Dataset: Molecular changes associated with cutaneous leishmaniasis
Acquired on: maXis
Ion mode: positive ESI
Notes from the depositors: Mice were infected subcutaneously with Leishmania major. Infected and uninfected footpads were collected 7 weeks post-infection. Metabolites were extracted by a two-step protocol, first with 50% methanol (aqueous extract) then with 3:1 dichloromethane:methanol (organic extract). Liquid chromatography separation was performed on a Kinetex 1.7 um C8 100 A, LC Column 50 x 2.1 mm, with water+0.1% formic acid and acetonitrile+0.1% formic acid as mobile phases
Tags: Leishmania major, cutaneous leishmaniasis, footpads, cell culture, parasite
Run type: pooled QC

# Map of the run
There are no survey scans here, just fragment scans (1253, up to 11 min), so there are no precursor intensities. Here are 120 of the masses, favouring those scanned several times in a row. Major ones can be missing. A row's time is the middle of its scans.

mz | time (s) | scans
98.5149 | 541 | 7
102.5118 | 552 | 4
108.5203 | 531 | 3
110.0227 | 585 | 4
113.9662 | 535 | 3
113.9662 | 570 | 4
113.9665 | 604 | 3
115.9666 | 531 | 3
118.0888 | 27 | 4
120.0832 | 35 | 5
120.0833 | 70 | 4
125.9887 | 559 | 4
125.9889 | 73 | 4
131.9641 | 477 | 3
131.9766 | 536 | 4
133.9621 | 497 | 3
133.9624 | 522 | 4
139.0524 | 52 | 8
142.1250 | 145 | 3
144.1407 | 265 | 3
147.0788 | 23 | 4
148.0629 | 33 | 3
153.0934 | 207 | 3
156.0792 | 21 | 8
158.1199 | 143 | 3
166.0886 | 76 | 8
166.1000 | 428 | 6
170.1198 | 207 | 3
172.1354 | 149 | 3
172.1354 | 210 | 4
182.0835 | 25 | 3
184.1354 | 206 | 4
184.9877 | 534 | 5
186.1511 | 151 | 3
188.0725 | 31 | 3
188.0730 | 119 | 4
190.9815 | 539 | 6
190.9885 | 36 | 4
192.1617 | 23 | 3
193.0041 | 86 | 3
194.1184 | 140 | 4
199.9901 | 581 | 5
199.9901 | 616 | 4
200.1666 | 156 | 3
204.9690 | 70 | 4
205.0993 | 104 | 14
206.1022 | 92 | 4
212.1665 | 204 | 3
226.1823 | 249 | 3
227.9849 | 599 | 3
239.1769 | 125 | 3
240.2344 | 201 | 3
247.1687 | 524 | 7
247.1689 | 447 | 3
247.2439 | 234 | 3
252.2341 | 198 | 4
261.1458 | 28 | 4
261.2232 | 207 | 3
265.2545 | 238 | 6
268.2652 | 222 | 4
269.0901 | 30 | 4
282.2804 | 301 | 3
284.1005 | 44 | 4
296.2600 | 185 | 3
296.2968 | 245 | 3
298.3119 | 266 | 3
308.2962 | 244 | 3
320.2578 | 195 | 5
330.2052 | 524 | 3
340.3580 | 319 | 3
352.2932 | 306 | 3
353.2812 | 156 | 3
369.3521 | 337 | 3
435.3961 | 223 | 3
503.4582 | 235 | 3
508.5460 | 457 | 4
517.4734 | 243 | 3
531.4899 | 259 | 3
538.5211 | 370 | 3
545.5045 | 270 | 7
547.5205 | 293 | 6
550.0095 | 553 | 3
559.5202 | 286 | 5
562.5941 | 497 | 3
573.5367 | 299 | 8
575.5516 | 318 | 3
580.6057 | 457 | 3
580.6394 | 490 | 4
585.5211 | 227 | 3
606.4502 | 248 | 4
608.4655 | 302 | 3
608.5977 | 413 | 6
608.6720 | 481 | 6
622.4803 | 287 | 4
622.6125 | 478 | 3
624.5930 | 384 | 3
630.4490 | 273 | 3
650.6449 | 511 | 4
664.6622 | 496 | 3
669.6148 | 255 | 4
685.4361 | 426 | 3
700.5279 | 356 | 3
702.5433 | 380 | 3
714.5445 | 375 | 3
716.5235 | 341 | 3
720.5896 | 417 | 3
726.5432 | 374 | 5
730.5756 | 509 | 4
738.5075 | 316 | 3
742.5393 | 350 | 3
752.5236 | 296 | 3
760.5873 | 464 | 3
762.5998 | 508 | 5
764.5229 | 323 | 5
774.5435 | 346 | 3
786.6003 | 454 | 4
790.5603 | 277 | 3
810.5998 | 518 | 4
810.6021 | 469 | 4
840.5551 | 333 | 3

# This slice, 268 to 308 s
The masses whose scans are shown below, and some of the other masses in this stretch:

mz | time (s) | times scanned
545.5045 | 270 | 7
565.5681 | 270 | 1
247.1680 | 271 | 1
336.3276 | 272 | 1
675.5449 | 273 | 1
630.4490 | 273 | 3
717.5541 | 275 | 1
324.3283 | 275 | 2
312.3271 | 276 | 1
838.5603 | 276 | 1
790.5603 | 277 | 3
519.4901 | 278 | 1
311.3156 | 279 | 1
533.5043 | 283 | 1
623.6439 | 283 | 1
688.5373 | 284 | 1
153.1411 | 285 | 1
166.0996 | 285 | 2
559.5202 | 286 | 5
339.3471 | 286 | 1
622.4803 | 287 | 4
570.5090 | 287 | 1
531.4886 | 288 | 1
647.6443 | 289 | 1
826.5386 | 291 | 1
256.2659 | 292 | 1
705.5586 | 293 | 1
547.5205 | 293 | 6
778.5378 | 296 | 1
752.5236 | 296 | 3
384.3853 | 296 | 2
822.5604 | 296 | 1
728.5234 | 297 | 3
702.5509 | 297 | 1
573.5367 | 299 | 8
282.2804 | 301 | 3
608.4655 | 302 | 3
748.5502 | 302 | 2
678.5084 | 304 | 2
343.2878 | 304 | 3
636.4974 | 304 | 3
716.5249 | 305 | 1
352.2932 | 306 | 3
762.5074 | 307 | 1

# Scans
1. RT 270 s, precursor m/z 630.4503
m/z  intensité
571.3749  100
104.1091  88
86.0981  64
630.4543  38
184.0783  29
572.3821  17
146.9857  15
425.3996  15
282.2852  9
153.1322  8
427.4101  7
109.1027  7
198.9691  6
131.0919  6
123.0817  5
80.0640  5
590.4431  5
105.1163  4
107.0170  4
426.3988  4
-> Composition C32H66NNaO7P+; not identified further. Another ion of the same compound would help confirm this.

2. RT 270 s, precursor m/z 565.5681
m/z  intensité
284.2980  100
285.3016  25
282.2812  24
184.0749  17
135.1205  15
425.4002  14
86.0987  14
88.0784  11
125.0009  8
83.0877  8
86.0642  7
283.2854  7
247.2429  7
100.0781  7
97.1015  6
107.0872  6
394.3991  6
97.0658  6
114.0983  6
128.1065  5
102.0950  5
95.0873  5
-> Low-mass fragments fit 97.1015 C7H13+, 97.0658 C6H9O+. Formula: undetermined. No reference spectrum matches.

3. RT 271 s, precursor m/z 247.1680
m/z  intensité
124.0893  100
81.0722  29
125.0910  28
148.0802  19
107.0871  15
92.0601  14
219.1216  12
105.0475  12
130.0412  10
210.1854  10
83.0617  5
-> Ion formula probably C16H23O2+. Much of the strong signal is not assigned to this ion.

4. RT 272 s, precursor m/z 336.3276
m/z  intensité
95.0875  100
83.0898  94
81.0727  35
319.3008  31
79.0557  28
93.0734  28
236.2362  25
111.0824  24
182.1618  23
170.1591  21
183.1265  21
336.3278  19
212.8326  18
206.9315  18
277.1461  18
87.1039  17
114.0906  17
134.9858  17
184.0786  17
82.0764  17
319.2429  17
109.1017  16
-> Ion formula probably C22H42NO+. Much of the strong signal is not assigned to this ion.

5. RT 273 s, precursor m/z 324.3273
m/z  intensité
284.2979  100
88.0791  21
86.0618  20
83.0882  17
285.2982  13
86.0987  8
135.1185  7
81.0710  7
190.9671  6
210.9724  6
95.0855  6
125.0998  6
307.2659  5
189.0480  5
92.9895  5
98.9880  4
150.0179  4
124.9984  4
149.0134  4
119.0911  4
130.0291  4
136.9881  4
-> Low-mass fragments fit 95.0855 C7H11+, 81.0710 C6H9+. Formula: undetermined. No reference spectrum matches.

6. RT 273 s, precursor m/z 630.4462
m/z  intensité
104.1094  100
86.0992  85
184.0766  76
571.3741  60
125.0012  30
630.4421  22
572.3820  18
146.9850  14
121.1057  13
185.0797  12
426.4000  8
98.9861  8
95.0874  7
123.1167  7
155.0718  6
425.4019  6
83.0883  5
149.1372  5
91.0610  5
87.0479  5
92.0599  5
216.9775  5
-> Ion formula probably C32H66NNaO7P+.

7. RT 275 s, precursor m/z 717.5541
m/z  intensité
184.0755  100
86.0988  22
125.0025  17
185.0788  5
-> Ion C39H78N2O7P+, likely [M+H]+ of C39H77N2O7P; structure open. Estimated probability 0.87.
Assigned peaks:
  184.0755 C12H10NO+

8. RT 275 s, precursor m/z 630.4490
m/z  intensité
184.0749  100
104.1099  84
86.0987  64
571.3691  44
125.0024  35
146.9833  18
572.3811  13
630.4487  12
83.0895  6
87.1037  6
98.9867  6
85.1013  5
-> Composition C32H66NNaO7P+; not identified further. Another ion of the same compound would help confirm this.

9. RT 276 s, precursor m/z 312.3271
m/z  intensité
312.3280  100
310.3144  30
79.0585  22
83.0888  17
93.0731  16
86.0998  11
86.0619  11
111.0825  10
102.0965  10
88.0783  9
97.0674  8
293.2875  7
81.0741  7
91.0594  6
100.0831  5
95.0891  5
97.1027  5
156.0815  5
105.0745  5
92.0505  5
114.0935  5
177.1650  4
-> Ion formula probably C20H42NO+. This scan alone may not settle the call. Much of the strong signal is not assigned to this ion.

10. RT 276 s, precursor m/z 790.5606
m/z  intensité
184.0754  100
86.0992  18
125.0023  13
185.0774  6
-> Ion C42H81NO10P+, likely [M+H]+ of C42H80NO10P; structure open. Estimated probability 0.94.
Assigned peaks:
  184.0754 C12H10NO+

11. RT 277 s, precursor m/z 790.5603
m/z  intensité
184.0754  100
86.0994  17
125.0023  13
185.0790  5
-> Tentatively the lipid PC 34:2;O2 (C42H80NO10P, [M+H]+). Estimated probability 0.63.
Assigned peaks:
  184.0754 C12H10NO+

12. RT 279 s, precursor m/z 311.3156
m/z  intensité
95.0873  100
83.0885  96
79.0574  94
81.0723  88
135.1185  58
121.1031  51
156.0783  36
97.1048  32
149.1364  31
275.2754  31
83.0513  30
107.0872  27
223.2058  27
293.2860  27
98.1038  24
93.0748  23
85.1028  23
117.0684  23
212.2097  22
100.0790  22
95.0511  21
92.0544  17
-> Formula: undetermined. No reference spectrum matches.

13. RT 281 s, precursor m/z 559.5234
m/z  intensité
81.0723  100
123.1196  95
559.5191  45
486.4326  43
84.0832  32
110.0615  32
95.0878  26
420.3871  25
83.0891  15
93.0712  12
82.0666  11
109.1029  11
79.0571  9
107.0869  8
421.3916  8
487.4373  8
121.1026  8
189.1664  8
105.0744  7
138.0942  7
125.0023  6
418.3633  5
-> Low-mass fragments fit 121.1026 C9H13+, 110.0615 C6H8NO+, 107.0869 C8H11+, 93.0712 C7H9+. Formula: undetermined. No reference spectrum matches.

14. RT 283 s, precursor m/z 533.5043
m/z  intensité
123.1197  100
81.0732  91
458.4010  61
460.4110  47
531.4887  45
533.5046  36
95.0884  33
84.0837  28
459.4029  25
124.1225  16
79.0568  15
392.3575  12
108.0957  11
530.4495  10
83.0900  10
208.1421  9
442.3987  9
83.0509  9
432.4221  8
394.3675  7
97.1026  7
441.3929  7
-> Low-mass fragments fit 97.1026 C7H13+. Formula: undetermined. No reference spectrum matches.

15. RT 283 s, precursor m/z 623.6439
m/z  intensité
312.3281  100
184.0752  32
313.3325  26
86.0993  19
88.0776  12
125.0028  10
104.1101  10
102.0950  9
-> Possibly a dimer of the ion at 312.3281. Tentative formulas, best first: C40H83N2O2+ 0.37. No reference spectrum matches.

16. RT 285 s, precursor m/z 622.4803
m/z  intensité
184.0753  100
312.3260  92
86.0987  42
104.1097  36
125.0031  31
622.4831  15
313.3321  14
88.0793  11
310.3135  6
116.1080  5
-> [M+H]+ of PC O-25:0, C33H68NO7P. Estimated probability 0.94.
Assigned peaks:
  116.1080 C6H14NO+
  184.0753 C12H10NO+
  312.3260 C20H42NO+
  622.4831 precursor

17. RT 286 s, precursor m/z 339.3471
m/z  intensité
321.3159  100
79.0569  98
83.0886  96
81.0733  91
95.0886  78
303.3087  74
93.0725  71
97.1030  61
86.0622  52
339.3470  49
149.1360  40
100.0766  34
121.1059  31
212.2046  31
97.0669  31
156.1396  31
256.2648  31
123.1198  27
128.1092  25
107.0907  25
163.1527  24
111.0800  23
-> Low-mass fragments fit 100.0766 C5H10NO+. Formula: undetermined. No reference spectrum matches.

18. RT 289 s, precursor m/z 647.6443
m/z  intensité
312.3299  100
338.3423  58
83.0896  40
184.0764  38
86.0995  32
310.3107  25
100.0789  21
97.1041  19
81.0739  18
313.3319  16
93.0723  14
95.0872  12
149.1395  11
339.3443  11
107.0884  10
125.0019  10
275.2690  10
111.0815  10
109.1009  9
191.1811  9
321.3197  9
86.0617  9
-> Low-mass fragments fit 149.1395 C5H17N4O+, 111.0815 C7H11O+. Formula: undetermined. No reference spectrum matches.

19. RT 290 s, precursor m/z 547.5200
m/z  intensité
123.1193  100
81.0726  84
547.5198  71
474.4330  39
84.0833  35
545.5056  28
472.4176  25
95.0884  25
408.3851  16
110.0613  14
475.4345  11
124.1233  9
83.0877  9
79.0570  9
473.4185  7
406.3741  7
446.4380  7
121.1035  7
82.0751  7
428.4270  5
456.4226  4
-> Ion formula probably C35H67N2O2+. Much of the strong signal is not assigned to this ion.

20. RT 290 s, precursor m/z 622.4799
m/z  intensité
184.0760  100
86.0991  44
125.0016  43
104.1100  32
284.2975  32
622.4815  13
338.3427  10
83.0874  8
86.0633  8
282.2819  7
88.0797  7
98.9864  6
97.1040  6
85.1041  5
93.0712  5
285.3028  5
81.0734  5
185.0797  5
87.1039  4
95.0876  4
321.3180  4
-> [M+H]+ of PC O-25:0, C33H68NO7P. This scan alone may not settle the call. Estimated probability 0.90.
Assigned peaks:
  93.0712 C7H9+
  184.0760 C12H10NO+
  282.2819 C18H36NO+
  284.2975 C18H38NO+
  321.3180 C22H41O+
  338.3427 C22H44NO+
  622.4815 precursor

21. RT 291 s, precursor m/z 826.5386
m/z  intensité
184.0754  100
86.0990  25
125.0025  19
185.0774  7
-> Ion formula probably C46H78NNaO8P+. Estimated probability 0.90. Likely class: Glycerophospholipids. Another ion of the same compound would help confirm this.
Assigned peaks:
  184.0754 C12H10NO+

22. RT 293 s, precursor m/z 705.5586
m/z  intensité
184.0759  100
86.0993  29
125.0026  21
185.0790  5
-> Ion C38H78N2O7P+, likely [M+H]+ of C38H77N2O7P; structure open. Estimated probability 0.73.
Assigned peaks:
  184.0759 C12H10NO+

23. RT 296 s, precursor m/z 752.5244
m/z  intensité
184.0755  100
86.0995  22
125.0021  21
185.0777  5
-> Lipid: PC 34:5 (C42H74NO8P, [M+H]+).
Assigned peaks:
  184.0755 C12H10NO+

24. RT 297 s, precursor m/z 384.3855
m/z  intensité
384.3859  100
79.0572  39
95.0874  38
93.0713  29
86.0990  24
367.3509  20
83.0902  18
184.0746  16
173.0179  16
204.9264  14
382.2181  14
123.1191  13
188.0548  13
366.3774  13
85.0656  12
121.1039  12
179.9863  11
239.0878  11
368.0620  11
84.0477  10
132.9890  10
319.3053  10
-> Losses from the precursor: H2O to 366.3774. Low-mass fragments fit 93.0713 C7H9+, 85.0656 C5H9O+. Formula: undetermined. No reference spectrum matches.

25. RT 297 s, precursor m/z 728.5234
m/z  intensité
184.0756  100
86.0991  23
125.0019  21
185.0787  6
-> PC 32:3, C40H74NO8P, [M+H]+; phosphatidylcholine by its class-specific fragments. Only the total of carbons and double bonds is known.
Assigned peaks:
  184.0756 C12H10NO+

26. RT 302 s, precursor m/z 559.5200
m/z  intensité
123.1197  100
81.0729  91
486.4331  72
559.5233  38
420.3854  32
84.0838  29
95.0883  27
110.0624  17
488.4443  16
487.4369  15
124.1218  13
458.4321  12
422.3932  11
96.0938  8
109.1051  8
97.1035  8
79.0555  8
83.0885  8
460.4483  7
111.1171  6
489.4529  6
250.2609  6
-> Low-mass fragments fit 111.1171 C8H15+, 79.0555 C6H7+. Formula: undetermined. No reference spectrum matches.

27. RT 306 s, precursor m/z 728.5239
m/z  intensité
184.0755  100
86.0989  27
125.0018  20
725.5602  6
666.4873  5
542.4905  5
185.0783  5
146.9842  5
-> Ion C40H75NO8P+, likely [M+H]+ of C40H74NO8P; structure open. Estimated probability 0.92.
Assigned peaks:
  146.9842 C4H4O4P+
  184.0755 C12H10NO+
  666.4873 C38H69NO6P+ (loss of C2H6O2)

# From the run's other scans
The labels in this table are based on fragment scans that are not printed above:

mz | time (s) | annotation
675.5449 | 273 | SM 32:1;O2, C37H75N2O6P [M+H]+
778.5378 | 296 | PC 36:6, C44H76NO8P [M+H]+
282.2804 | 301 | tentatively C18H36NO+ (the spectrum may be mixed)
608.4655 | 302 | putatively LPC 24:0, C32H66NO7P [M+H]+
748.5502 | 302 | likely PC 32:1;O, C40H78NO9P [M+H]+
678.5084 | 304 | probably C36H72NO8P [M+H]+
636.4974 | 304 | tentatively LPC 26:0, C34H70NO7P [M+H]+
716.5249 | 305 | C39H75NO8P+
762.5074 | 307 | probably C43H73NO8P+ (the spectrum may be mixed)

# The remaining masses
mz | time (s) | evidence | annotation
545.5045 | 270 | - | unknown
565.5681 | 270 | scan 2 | unknown
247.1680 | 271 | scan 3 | tentatively C16H23O2+ (the spectrum may be mixed)
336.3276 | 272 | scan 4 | tentatively C22H42NO+ (the spectrum may be mixed)
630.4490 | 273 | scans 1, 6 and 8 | probably C32H66NNaO7P+
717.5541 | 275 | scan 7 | probably C39H77N2O7P [M+H]+
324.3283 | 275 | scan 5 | unknown
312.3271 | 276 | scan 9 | tentatively C20H42NO+ (the spectrum may be mixed)
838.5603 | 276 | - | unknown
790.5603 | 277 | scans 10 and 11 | tentatively PC 34:2;O2, C42H80NO10P [M+H]+
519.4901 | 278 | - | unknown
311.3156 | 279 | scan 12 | unknown
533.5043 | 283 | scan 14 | unknown
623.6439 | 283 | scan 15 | unknown
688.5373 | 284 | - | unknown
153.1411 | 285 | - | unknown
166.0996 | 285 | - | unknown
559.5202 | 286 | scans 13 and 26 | unknown
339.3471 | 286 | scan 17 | unknown
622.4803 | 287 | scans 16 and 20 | PC O-25:0, C33H68NO7P [M+H]+
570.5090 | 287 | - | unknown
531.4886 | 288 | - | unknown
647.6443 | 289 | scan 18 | unknown
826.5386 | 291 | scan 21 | tentatively C46H78NNaO8P+
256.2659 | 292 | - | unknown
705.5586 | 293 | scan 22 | probably C38H77N2O7P [M+H]+
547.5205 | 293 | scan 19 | tentatively C35H67N2O2+ (the spectrum may be mixed)
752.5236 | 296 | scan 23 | PC 34:5, C42H74NO8P [M+H]+
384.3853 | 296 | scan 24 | unknown
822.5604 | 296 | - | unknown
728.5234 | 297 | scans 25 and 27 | PC 32:3, C40H74NO8P [M+H]+
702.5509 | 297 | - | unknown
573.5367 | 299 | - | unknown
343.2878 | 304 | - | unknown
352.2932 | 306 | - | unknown